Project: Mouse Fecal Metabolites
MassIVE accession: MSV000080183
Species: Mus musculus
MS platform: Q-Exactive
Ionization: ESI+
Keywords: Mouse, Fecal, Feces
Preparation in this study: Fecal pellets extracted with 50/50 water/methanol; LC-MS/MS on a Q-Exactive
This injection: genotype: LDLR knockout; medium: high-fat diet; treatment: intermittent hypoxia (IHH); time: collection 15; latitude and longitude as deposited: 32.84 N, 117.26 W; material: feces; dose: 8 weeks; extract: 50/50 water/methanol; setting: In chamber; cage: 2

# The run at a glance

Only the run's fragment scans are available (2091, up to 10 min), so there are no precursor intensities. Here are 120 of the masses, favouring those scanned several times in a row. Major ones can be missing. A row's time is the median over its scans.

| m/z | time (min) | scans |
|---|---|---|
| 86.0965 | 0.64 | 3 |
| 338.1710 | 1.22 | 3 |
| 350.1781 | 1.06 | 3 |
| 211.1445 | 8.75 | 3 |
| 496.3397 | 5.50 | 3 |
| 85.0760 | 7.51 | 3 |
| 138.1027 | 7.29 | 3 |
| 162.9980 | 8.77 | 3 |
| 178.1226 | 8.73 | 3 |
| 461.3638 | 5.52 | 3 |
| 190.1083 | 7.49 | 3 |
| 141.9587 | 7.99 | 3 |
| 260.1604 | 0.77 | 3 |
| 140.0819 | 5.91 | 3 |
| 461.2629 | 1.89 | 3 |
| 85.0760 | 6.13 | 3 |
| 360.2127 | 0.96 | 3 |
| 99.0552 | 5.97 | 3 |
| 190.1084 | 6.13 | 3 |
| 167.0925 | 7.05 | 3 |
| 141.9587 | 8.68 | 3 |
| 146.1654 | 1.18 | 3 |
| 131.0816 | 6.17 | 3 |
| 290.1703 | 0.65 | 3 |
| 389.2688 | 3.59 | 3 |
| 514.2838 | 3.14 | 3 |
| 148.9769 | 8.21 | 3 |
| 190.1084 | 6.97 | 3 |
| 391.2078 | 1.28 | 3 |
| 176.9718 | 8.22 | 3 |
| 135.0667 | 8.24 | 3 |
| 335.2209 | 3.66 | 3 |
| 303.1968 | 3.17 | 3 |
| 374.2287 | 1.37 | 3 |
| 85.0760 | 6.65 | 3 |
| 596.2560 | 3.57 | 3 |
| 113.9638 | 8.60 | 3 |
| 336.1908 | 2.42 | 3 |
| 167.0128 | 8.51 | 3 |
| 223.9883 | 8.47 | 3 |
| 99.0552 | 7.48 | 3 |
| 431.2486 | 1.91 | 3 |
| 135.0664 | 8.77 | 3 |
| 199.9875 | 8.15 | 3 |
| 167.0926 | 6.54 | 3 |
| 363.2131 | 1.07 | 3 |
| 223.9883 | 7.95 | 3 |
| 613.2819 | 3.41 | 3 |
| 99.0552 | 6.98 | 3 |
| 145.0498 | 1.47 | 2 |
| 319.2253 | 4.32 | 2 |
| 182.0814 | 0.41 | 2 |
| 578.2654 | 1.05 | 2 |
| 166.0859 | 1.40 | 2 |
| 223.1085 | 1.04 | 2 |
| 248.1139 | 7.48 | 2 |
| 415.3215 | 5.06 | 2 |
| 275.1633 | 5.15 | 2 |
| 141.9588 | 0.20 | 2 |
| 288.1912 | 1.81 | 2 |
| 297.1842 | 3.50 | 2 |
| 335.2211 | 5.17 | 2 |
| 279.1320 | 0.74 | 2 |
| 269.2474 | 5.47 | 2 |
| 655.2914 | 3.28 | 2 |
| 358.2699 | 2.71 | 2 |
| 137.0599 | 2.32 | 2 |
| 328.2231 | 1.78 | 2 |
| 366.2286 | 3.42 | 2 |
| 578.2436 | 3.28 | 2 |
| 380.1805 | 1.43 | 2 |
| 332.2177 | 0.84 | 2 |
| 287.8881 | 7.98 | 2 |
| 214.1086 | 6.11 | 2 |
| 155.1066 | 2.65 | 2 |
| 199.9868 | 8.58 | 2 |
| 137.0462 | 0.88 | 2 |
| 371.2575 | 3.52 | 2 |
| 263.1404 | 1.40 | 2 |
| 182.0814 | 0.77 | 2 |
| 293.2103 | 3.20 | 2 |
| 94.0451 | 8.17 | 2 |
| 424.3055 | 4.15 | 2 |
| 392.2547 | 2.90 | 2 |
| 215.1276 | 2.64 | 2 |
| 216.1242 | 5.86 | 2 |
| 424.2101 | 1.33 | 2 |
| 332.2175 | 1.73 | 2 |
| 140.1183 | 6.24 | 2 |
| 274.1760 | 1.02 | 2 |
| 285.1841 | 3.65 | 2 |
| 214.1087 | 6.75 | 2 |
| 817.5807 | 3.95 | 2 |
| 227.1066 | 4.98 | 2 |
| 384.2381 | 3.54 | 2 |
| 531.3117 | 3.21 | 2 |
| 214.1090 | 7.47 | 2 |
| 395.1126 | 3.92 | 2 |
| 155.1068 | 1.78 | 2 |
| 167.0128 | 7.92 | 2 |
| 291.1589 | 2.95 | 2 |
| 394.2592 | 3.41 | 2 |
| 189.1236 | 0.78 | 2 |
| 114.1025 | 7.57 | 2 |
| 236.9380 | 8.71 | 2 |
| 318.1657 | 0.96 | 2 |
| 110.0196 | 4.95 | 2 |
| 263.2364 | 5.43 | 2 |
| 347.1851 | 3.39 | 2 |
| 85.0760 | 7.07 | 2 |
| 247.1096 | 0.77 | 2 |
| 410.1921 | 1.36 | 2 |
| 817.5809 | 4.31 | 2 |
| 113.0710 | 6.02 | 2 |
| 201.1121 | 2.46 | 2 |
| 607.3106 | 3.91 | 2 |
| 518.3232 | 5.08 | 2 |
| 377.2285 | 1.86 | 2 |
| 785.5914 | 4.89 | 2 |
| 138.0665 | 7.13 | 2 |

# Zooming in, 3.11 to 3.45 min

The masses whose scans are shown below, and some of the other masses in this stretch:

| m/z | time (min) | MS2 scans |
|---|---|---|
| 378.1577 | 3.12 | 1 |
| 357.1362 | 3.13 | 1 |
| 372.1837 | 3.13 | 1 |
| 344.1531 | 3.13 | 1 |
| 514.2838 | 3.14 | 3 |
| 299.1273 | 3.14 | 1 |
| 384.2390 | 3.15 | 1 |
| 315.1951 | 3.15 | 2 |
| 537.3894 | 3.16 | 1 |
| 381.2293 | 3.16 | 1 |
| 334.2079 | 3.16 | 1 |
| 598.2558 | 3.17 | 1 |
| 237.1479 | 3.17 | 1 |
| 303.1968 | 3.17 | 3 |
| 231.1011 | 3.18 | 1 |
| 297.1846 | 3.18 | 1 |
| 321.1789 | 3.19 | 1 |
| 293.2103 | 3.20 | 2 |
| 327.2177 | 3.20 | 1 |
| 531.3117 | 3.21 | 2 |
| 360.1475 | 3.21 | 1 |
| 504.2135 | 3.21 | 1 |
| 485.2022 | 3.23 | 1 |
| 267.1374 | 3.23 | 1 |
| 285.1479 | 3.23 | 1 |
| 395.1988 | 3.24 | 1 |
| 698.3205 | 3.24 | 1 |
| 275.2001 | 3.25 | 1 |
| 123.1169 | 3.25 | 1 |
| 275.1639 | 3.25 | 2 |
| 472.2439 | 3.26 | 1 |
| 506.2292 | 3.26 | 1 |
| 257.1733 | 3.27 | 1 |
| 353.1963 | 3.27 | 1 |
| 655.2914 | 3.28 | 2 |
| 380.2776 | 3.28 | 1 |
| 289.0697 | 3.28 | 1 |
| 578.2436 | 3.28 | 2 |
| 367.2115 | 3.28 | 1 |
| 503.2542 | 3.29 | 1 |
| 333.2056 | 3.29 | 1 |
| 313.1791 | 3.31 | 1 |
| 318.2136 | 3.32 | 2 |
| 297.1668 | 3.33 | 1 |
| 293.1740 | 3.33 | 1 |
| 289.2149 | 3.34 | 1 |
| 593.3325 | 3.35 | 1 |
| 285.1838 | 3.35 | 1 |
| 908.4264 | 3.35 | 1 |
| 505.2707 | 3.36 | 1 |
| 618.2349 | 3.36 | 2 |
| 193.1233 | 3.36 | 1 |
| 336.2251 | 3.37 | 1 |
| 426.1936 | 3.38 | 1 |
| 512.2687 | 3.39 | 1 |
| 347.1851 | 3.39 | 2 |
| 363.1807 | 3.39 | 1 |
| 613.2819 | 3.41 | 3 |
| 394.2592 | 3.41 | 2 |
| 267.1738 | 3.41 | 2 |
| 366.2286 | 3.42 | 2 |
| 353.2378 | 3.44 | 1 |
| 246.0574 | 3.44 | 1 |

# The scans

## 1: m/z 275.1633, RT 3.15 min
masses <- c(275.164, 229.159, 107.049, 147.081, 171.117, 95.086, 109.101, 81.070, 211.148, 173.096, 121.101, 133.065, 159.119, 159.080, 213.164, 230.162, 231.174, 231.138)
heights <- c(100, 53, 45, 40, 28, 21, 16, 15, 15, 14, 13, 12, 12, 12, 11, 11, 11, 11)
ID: The ion is C17H23O3+.
Peak assignments:
275.164: precursor
231.174: C16H23O+ loss of CO2
231.138: C15H19O2+ loss of C2H4O
229.159: C16H21O+ loss of CH2O2
213.164: C16H21+ loss of CH2O3
211.148: C16H19+ loss of CH2O2 + H2O
173.096: C12H13O+
171.117: C13H15+
159.080: C11H11O+
147.081: C10H11O+
133.065: C9H9O+
121.101: C9H13+
109.101: C8H13+
107.049: C7H7O+
95.086: C7H11+
81.070: C6H9+

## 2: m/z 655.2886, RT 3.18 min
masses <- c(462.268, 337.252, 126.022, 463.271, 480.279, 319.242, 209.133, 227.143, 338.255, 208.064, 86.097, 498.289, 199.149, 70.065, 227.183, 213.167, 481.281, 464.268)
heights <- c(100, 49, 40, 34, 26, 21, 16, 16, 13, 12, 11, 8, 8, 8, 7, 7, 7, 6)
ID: Ion C28H51N2O11S2+, likely [M+NH4]+ of C28H47NO11S2; structure open. Likely class: Steroids and steroid derivatives.
Peak assignments:
227.183: C14H27S+
227.143: C16H19O+
213.167: C13H25S+
208.064: C7H14NO4S+
199.149: C15H19+
126.022: C2H8NO3S+
86.097: C5H12N+
70.065: C4H8N+

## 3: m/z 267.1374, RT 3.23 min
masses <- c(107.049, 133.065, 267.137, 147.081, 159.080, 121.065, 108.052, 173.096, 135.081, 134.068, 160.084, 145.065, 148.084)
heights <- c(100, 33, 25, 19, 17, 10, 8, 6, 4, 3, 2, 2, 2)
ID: Ion C18H19O2+, likely [M+H]+ of C18H18O2; structure open.
Peak assignments:
267.137: precursor
173.096: C12H13O+ loss of C6H6O
159.080: C11H11O+
147.081: C10H11O+
133.065: C9H9O+
121.065: C8H9O+
107.049: C7H7O+
Ranked candidates for C18H18O2 [M+H]+:
4b,5,6,10b,11,12-hexahydrochrysene-2,8-diol, Oc1ccc2c(c1)CCC1c3ccc(O)cc3CCC21: 0.08
Oc1ccc2c(c1)CCC1(C2)Cc2ccc(O)cc2C1: 0.05
Oc1ccc2c(c1)CC1(CC2)Cc2ccc(O)cc2C1: 0.04
not listed: 0.83

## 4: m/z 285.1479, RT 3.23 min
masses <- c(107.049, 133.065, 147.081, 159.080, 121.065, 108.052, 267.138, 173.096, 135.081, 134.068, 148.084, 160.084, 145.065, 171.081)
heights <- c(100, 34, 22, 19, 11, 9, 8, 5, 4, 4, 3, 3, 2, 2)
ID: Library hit: Enterodiol; C18H22O4; [M+H-H2O]+; c1ccc(O)cc1CC(CO)C(CO)Cc1cccc(O)c1. Class: Dibenzylbutane lignans.
Peak assignments:
267.138: C18H19O2+ loss of H2O
173.096: C12H13O+
159.080: C11H11O+
147.081: C10H11O+
145.065: C10H9O+
135.081: C9H11O+
133.065: C9H9O+
121.065: C8H9O+
107.049: C7H7O+ (*Cc1cccc(O)c1)

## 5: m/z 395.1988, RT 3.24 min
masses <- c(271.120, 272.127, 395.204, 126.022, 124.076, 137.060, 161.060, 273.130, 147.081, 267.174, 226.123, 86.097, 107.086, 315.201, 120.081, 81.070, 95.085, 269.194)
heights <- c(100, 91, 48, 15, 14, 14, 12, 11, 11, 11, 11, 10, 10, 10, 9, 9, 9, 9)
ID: Tentative composition C23H27N2O4+.
Peak assignments:
272.127: C16H18NO3+
267.174: C19H23O+
226.123: C15H16NO+
161.060: C10H9O2+
147.081: C10H11O+
137.060: C8H9O2+
124.076: C7H10NO+
120.081: C8H10N+
107.086: C8H11+
95.085: C7H11+
86.097: C5H12N+
81.070: C6H9+

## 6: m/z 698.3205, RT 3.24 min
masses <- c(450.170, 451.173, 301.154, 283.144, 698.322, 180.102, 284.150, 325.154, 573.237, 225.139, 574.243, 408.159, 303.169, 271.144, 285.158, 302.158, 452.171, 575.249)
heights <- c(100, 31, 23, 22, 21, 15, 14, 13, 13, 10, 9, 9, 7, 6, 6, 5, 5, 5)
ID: Ion C35H48N5O8S+, likely [M+H]+ of C35H47N5O8S; structure open. Likely class: Tetrapyrroles and derivatives.
Peak assignments:
698.322: precursor
573.237: C28H37N4O7S+
408.159: C19H26N3O5S+
303.169: C17H23N2O3+
180.102: C10H14NO2+

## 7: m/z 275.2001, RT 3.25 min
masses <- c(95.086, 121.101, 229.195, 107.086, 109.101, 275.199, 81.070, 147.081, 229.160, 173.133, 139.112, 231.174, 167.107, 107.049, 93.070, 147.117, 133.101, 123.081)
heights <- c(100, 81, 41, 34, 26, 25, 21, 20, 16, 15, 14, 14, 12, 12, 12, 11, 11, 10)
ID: The ion is C18H27O2+.
Peak assignments:
275.199: precursor
231.174: C16H23O+ loss of C2H4O
229.195: C17H25+ loss of CH2O2
229.160: C16H21O+ loss of C2H6O
173.133: C13H17+
167.107: C10H15O2+
147.117: C11H15+
147.081: C10H11O+
139.112: C9H15O+
133.101: C10H13+
123.081: C8H11O+
121.101: C9H13+
109.101: C8H13+
107.086: C8H11+
107.049: C7H7O+
95.086: C7H11+
93.070: C7H9+
81.070: C6H9+

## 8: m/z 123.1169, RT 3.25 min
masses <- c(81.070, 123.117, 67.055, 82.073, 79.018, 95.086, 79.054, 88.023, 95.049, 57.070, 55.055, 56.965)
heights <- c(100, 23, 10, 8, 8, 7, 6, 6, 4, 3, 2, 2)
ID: The ion is C9H15+.
Peak assignments:
123.117: precursor
95.086: C7H11+ loss of C2H4
81.070: C6H9+ loss of C3H6
79.054: C6H7+ loss of C3H8
67.055: C5H7+ loss of C4H8

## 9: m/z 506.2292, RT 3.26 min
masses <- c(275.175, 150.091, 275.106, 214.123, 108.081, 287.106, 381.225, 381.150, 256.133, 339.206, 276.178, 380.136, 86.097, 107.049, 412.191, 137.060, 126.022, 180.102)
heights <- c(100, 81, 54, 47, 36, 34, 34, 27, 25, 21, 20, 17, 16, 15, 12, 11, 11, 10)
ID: Small ions: 108.081 C7H10N+, 86.097 C5H12N+. Possible markers: 86.097 (leucine or isoleucine immonium).

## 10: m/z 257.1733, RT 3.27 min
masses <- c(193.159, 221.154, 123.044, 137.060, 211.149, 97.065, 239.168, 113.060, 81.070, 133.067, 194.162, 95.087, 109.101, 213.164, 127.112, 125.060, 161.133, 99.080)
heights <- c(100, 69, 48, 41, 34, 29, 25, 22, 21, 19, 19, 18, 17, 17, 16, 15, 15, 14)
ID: Ion C14H25O4+, likely [M+H]+ of C14H24O4; structure open.
Peak assignments:
221.154: C14H21O2+ loss of 2 H2O
193.159: C13H21O+ loss of CH2O2 + H2O
161.133: C12H17+
137.060: C8H9O2+
127.112: C8H15O+
125.060: C7H9O2+
123.044: C7H7O2+
113.060: C6H9O2+
109.101: C8H13+
99.080: C6H11O+
97.065: C6H9O+
95.087: C7H11+
81.070: C6H9+

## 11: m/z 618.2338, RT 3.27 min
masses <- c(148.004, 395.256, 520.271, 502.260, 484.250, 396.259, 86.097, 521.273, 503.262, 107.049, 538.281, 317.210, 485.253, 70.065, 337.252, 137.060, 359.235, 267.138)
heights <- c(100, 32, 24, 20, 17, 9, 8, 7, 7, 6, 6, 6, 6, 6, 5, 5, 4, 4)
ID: [M+Na]+ of C26H45NO10S2; a weak lead is 3-Sulfocholyltaurine, CC(CCC(=O)NCCS(=O)(=O)O)C1CCC2C3C(O)CC4CC(OS(=O)(=O)O)CCC4(C)C3CC(O)C12C or something close to it. Likely class: Steroids and steroid derivatives. A better scan would help confirm this.
Peak assignments:
538.281: C26H45NNaO7S+ loss of SO3
520.271: C26H43NNaO6S+ loss of H2O4S
137.060: C8H9O2+
107.049: C7H7O+
86.097: C5H12N+
70.065: C4H8N+
Ranked candidates for C26H45NO10S2 [M+Na]+:
3-Sulfocholyltaurine, CC(CCC(=O)NCCS(=O)(=O)O)C1CCC2C3C(O)CC4CC(OS(=O)(=O)O)CCC4(C)C3CC(O)C12C: 0.11
CC(CCC(=O)NCCS(=O)(=O)O)C1CCC2C3C(OS(=O)(=O)O)CC4CC(O)CCC4(C)C3CC(O)C12C: 0.07
CC(CCC(=O)NCCS(=O)(=O)O)C1CCC2C3C(OS(=O)(=O)O)C(O)C4CC(O)CCC4(C)C3CCC12C: 0.06
not listed: 0.76

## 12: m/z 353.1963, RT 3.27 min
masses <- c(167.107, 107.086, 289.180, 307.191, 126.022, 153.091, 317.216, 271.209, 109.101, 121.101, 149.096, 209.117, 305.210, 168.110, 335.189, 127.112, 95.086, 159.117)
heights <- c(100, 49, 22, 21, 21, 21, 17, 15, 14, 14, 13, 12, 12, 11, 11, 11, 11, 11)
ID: Ion C19H29O6+, likely [M+H]+ of C19H28O6; structure open.
Peak assignments:
307.191: C18H27O4+ loss of CH2O2
289.180: C18H25O3+ loss of CH2O2 + H2O
209.117: C12H17O3+
167.107: C10H15O2+
159.117: C12H15+
153.091: C9H13O2+
149.096: C10H13O+
127.112: C8H15O+
121.101: C9H13+
109.101: C8H13+
107.086: C8H11+
95.086: C7H11+

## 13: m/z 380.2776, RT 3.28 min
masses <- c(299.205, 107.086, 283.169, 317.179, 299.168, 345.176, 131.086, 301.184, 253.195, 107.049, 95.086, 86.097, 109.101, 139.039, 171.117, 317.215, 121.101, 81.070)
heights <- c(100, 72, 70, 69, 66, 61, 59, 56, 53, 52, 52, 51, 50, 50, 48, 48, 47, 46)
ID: Tentative composition C22H38NO4+. A better scan would help confirm this. Much of the strong signal is not assigned to this ion.

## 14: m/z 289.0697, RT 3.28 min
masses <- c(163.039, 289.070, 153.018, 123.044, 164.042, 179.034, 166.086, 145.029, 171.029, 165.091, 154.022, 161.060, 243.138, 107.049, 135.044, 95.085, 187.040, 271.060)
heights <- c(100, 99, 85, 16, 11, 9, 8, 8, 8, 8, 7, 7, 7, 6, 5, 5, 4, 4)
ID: Ion C15H13O6+, likely [M+H]+ of C15H12O6; structure open. Likely class: Linear 1,3-diarylpropanoids.
Peak assignments:
289.070: precursor
271.060: C15H11O5+ loss of H2O
187.040: C11H7O3+
179.034: C9H7O4+
171.029: C7H7O5+
163.039: C9H7O3+
161.060: C10H9O2+
153.018: C7H5O4+
145.029: C9H5O2+
135.044: C8H7O2+
123.044: C7H7O2+
107.049: C7H7O+
Ranked candidates for C15H12O6 [M+H]+:
2',3,4,4',6'-pentahydroxychalcone, O=C(C=Cc1ccc(O)c(O)c1)c1c(O)cc(O)cc1O: 0.15
Eriodictyol, O=C1CC(c2ccc(O)c(O)c2)Oc2cc(O)cc(O)c21: 0.07
not listed: 0.78

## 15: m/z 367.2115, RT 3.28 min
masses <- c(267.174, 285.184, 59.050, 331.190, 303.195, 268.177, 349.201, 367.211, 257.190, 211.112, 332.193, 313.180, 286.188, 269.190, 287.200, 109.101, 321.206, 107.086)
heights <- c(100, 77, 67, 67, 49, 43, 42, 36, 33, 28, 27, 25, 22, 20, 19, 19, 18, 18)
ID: Losses from the precursor: H2O to 349.201, 2 H2O to 331.190, 3 H2O to 313.180, CH2O2 + H2O to 303.195. Small ions: 109.101 C8H13+, 107.086 C8H11+, 59.050 C3H7O+. Formula candidates: C21H27N4O2+ 0.14.

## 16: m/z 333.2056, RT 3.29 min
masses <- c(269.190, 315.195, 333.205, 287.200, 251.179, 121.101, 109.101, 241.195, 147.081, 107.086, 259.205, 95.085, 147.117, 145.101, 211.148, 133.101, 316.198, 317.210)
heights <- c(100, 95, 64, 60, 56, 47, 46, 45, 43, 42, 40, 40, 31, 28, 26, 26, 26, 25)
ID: The ion is C20H29O4+.
Peak assignments:
333.205: precursor
315.195: C20H27O3+ loss of H2O
287.200: C19H27O2+ loss of CH2O2
269.190: C19H25O+ loss of CH2O2 + H2O
259.205: C18H27O+ loss of C2H2O3
251.179: C19H23+
241.195: C18H25+ loss of C2H4O4
211.148: C16H19+
147.117: C11H15+
147.081: C10H11O+
145.101: C11H13+
133.101: C10H13+
121.101: C9H13+
109.101: C8H13+
107.086: C8H11+
95.085: C7H11+

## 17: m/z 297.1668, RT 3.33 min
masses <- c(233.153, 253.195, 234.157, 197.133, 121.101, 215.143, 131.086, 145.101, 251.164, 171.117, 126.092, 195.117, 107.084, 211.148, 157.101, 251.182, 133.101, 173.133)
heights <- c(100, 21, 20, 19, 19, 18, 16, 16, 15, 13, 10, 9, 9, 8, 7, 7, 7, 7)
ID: Ion C16H25O5+, likely [M+H]+ of C16H24O5; structure open.
Peak assignments:
251.164: C15H23O3+ loss of CH2O2
233.153: C15H21O2+ loss of CH2O2 + H2O
215.143: C15H19O+
197.133: C15H17+
195.117: C15H15+
173.133: C13H17+
171.117: C13H15+
157.101: C12H13+
145.101: C11H13+
133.101: C10H13+
131.086: C10H11+
121.101: C9H13+

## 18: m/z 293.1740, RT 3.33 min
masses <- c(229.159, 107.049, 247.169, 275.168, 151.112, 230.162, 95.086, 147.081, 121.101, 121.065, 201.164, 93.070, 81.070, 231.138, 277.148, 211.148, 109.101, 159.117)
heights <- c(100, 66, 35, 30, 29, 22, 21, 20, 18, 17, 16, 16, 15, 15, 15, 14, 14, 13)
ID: Losses from the precursor: CH2O2 to 247.169, CH2O2 + H2O to 229.159. Formula candidates: C17H25O4+ 0.72. The first would be C17H24O4 as [M+H]+. Assuming C17H25O4+: fragments: 247.169 C16H23O2+, 231.138 C15H19O2+, 229.159 C16H21O+, 211.148 C16H19+, 201.164 C15H21+, 159.117 C12H15+, 151.112 C10H15O+, 147.081 C10H11O+, 121.101 C9H13+, 121.065 C8H9O+, 109.101 C8H13+, 107.049 C7H7O+, 95.086 C7H11+, 93.070 C7H9+, 81.070 C6H9+. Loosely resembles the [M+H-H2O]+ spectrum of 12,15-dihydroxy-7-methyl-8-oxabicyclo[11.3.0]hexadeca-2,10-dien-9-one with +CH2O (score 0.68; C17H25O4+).

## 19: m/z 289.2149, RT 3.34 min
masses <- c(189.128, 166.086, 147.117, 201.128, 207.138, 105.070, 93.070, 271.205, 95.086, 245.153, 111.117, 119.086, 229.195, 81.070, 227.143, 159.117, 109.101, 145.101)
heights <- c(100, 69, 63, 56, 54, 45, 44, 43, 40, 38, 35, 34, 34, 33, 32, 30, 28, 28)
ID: Losses from the precursor: H2O to 271.205, C2H4O2 to 229.195. Small ions: 159.117 C12H15+, 147.117 C11H15+, 145.101 C11H13+, 119.086 C9H11+, 111.117 C8H15+, 109.101 C8H13+, 105.070 C8H9+, 95.086 C7H11+, 93.070 C7H9+, 81.070 C6H9+.

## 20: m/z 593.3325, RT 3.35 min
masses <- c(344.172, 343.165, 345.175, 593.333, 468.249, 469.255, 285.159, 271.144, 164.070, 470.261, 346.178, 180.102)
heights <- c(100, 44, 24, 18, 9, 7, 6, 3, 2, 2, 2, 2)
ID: Ion C33H45N4O6+, likely [M+H]+ of C33H44N4O6; structure open. Likely class: Tetrapyrroles and derivatives.
Peak assignments:
593.333: precursor
469.255: C28H37O6+
468.249: C26H34N3O5+
343.165: C19H23N2O4+
285.159: C17H21N2O2+
Ranked candidates for C33H44N4O6 [M+H]+:
CCC1=C(C)C(Cc2[nH]c(C=C3N=C(CC4NC(=O)C(C)C4CC)C(C)=C3CCC(=O)O)c(CCC(=O)O)c2C)NC1=O (in silico): 0.16
not listed: 0.84

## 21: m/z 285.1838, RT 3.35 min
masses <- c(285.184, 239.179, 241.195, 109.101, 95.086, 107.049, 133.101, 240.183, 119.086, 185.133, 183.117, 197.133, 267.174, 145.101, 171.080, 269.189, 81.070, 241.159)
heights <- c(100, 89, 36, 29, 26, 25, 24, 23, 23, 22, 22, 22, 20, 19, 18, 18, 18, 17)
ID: The ion is C19H25O2+.
Peak assignments:
285.184: precursor
267.174: C19H23O+ loss of H2O
241.195: C18H25+ loss of CO2
241.159: C17H21O+ loss of C2H4O
239.179: C18H23+ loss of CH2O2
197.133: C15H17+ loss of C4H8O2
185.133: C14H17+
183.117: C14H15+
171.080: C12H11O+
145.101: C11H13+
133.101: C10H13+
119.086: C9H11+
109.101: C8H13+
107.049: C7H7O+
95.086: C7H11+
81.070: C6H9+

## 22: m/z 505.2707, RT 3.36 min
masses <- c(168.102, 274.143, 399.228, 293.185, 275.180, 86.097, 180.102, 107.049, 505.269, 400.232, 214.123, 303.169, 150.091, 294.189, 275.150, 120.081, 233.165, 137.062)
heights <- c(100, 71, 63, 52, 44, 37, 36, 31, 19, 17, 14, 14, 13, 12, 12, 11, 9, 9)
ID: Tentative composition C30H37N2O5+. A better scan would help confirm this.
Peak assignments:
505.269: precursor
399.228: C23H31N2O4+
303.169: C17H23N2O3+
293.185: C16H25N2O3+
275.180: C21H23+
274.143: C16H20NO3+
233.165: C14H21N2O+
214.123: C14H16NO+
180.102: C10H14NO2+
168.102: C9H14NO2+
150.091: C9H12NO+
120.081: C8H10N+
107.049: C7H7O+
86.097: C5H12N+

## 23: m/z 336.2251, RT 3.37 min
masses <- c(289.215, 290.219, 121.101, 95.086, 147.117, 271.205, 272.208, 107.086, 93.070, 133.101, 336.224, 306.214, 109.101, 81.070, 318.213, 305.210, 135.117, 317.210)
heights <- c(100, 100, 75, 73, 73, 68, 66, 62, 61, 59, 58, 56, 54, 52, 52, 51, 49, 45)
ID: The ion is C20H31O4+. What was isolated is the M+1 isotope of that ion.

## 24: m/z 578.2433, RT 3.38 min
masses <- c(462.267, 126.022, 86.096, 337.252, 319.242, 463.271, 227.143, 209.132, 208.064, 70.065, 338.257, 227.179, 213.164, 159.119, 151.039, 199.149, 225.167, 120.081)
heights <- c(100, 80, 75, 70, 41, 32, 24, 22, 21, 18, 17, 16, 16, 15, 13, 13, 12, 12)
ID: [M+H-H2O]+ of C26H45NO10S2; a weak lead is 3-Sulfocholyltaurine, CC(CCC(=O)NCCS(=O)(=O)O)C1CCC2C3C(O)CC4CC(OS(=O)(=O)O)CCC4(C)C3CC(O)C12C or something close to it. Likely class: Steroids and steroid derivatives.
Peak assignments:
337.252: C24H33O+
319.242: C24H31+
227.179: C17H23+
227.143: C16H19O+
225.167: C14H25S+
213.164: C16H21+
209.132: C16H17+
208.064: C7H14NO4S+
199.149: C15H19+
159.119: C9H19S+
151.039: C8H7O3+
126.022: C2H8NO3S+
120.081: C8H10N+
86.096: C5H12N+
70.065: C4H8N+
Ranked candidates:
3-Sulfocholyltaurine, CC(CCC(=O)NCCS(=O)(=O)O)C1CCC2C3C(O)CC4CC(OS(=O)(=O)O)CCC4(C)C3CC(O)C12C as [M+H-H2O]+: 0.20
CC(CCC(=O)NCCS(=O)(=O)O)C1CCC2C3C(OS(=O)(=O)O)CC4CC(O)CCC4(C)C3CC(O)C12C as [M+H-H2O]+: 0.07
CC(CCC(=O)NCCS(=O)(=O)O)C1CCC2C3C(O)C=C4CC(OS(=O)(=O)O)CCC4(C)C3CCC12C as [M+H]+: 0.06
not listed: 0.67

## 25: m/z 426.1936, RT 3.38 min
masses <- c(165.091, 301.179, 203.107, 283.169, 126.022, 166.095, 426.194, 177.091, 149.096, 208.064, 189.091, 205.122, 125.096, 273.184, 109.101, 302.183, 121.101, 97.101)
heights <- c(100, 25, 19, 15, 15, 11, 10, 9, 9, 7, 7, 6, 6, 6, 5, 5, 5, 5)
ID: Ion C21H32NO6S+, likely [M+H]+ of C21H31NO6S; structure open.
Peak assignments:
426.194: precursor
301.179: C19H25O3+
283.169: C19H23O2+
273.184: C18H25O2+
208.064: C7H14NO4S+
205.122: C13H17O2+
203.107: C13H15O2+
189.091: C12H13O2+
177.091: C11H13O2+
165.091: C10H13O2+
149.096: C10H13O+
126.022: C2H8NO3S+
125.096: C8H13O+
121.101: C9H13+
109.101: C8H13+
97.101: C7H13+

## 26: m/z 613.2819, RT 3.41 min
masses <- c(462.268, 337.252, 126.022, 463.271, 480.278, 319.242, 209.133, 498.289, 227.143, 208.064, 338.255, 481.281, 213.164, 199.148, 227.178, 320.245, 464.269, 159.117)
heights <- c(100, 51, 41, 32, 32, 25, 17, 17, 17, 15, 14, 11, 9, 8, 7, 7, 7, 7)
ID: Comes out with scan 11, and together they fit one molecule, C26H45NO10S2, as [M+Na]+ there and [M+NH4]+ here. [M+NH4]+ of C26H45NO10S2; a weak lead is 3-Sulfocholyltaurine, CC(CCC(=O)NCCS(=O)(=O)O)C1CCC2C3C(O)CC4CC(OS(=O)(=O)O)CCC4(C)C3CC(O)C12C or something close to it. Likely class: Steroids and steroid derivatives.
Peak assignments:
498.289: C23H48NO6S2+
464.269: C22H42NO7S+
227.178: C17H23+
227.143: C16H19O+
213.164: C16H21+
208.064: C7H14NO4S+
199.148: C15H19+
159.117: C12H15+
126.022: C2H8NO3S+
Ranked candidates for C26H45NO10S2 [M+NH4]+:
3-Sulfocholyltaurine, CC(CCC(=O)NCCS(=O)(=O)O)C1CCC2C3C(O)CC4CC(OS(=O)(=O)O)CCC4(C)C3CC(O)C12C: 0.28
CC(CCC(=O)NCCS(=O)(=O)O)C1CCC2C3C(OS(=O)(=O)O)CC4CC(O)CCC4(C)C3CC(O)C12C: 0.14
CC(CCC(=O)NCCS(=O)(=O)O)C1CCC2C3C(O)CC4CC(O)CCC4(C)C3CC(OS(=O)(=O)O)C12C (in silico): 0.03
not listed: 0.55

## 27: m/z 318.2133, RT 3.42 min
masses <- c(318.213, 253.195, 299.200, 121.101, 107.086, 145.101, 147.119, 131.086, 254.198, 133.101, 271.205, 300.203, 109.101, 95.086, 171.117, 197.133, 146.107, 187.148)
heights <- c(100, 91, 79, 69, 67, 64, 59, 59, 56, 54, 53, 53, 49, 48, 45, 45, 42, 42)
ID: The ion is C20H29O3+. What was isolated is the M+1 isotope of that ion.

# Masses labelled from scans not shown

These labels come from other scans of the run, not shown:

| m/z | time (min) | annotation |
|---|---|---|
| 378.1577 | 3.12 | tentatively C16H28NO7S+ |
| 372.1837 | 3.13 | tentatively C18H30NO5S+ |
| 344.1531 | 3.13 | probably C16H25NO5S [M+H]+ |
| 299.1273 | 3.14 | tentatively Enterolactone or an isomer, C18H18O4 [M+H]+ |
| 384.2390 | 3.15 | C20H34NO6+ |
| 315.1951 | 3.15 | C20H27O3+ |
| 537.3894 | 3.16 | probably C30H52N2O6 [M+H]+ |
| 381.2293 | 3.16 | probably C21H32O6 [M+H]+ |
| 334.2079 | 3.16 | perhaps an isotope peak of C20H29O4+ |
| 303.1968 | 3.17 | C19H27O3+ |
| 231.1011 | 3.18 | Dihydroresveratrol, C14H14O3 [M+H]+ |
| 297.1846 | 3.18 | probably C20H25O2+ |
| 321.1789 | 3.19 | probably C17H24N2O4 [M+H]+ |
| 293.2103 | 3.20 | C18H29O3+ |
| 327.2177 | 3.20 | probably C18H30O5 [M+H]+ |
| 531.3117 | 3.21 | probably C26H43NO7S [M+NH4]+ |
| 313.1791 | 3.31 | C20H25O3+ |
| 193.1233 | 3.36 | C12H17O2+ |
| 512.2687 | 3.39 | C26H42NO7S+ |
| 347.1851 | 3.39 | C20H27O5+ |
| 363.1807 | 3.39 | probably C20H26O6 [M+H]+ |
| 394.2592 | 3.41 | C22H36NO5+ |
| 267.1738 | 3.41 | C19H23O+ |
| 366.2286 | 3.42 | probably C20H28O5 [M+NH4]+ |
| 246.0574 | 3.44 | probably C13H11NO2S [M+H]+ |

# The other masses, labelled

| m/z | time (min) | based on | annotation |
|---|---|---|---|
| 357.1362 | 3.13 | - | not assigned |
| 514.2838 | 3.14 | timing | probably [M+H]+ of the molecule that gives 531.3117 (C26H43NO7S) |
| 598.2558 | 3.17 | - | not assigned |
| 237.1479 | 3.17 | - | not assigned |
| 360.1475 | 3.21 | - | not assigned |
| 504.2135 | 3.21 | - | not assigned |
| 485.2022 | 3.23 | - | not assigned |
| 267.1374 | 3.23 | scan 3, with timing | probably [M+H-2H2O]+ of the molecule that gives 285.1479 (putatively Enterodiol) |
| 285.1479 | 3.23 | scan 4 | putatively Enterodiol, C18H22O4 [M+H-H2O]+ |
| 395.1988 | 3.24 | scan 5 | tentatively C23H27N2O4+ |
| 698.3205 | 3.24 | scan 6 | probably C35H47N5O8S [M+H]+ |
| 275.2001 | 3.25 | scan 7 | C18H27O2+ |
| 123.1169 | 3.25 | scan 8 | C9H15+ |
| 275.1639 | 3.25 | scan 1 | C17H23O3+ |
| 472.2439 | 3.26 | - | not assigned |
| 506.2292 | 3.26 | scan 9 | not assigned |
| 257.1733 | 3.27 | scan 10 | probably C14H24O4 [M+H]+ |
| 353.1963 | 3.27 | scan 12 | probably C19H28O6 [M+H]+ |
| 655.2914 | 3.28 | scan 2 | probably C28H47NO11S2 [M+NH4]+ |
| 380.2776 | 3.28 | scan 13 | tentatively C22H38NO4+ (the spectrum may be mixed) |
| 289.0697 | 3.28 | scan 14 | probably C15H12O6 [M+H]+ |
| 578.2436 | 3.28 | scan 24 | tentatively 3-Sulfocholyltaurine or an isomer, C26H45NO10S2 [M+H-H2O]+ |
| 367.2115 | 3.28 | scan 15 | not assigned |
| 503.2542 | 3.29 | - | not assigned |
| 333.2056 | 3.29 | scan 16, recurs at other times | C20H29O4+ (perhaps background, or a peak's tail) |
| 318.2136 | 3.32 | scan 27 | perhaps an isotope peak of C20H29O3+ |
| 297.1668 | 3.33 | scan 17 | probably C16H24O5 [M+H]+ |
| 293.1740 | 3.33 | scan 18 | not assigned |
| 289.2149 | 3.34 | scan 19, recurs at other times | not assigned (perhaps background, or a peak's tail) |
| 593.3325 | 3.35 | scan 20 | probably C33H44N4O6 [M+H]+ |
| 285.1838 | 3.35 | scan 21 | C19H25O2+ |
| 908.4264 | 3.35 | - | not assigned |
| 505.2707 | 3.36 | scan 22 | tentatively C30H37N2O5+ |
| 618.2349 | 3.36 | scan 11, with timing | probably [M+Na]+ of the molecule that gives 613.2819 (tentatively 3-Sulfocholyltaurine or an isomer) |
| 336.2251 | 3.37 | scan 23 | perhaps an isotope peak of C20H31O4+ |
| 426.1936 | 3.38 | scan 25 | probably C21H31NO6S [M+H]+ |
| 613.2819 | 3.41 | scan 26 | tentatively 3-Sulfocholyltaurine or an isomer, C26H45NO10S2 [M+NH4]+ |
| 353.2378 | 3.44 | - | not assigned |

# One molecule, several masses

- At 3.21 min, 2 masses probably come from one molecule, C26H43NO7S: 531.3117 [M+NH4]+ and 514.2838 [M+H]+.
- At 3.23 min, 2 masses probably come from one molecule, putatively Enterodiol (C18H22O4): 285.1479 [M+H-H2O]+ and 267.1374 [M+H-2H2O]+.
- At 3.41 min, 2 masses probably come from one molecule, tentatively 3-Sulfocholyltaurine or an isomer (C26H45NO10S2): 613.2819 [M+NH4]+ and 618.2349 [M+Na]+.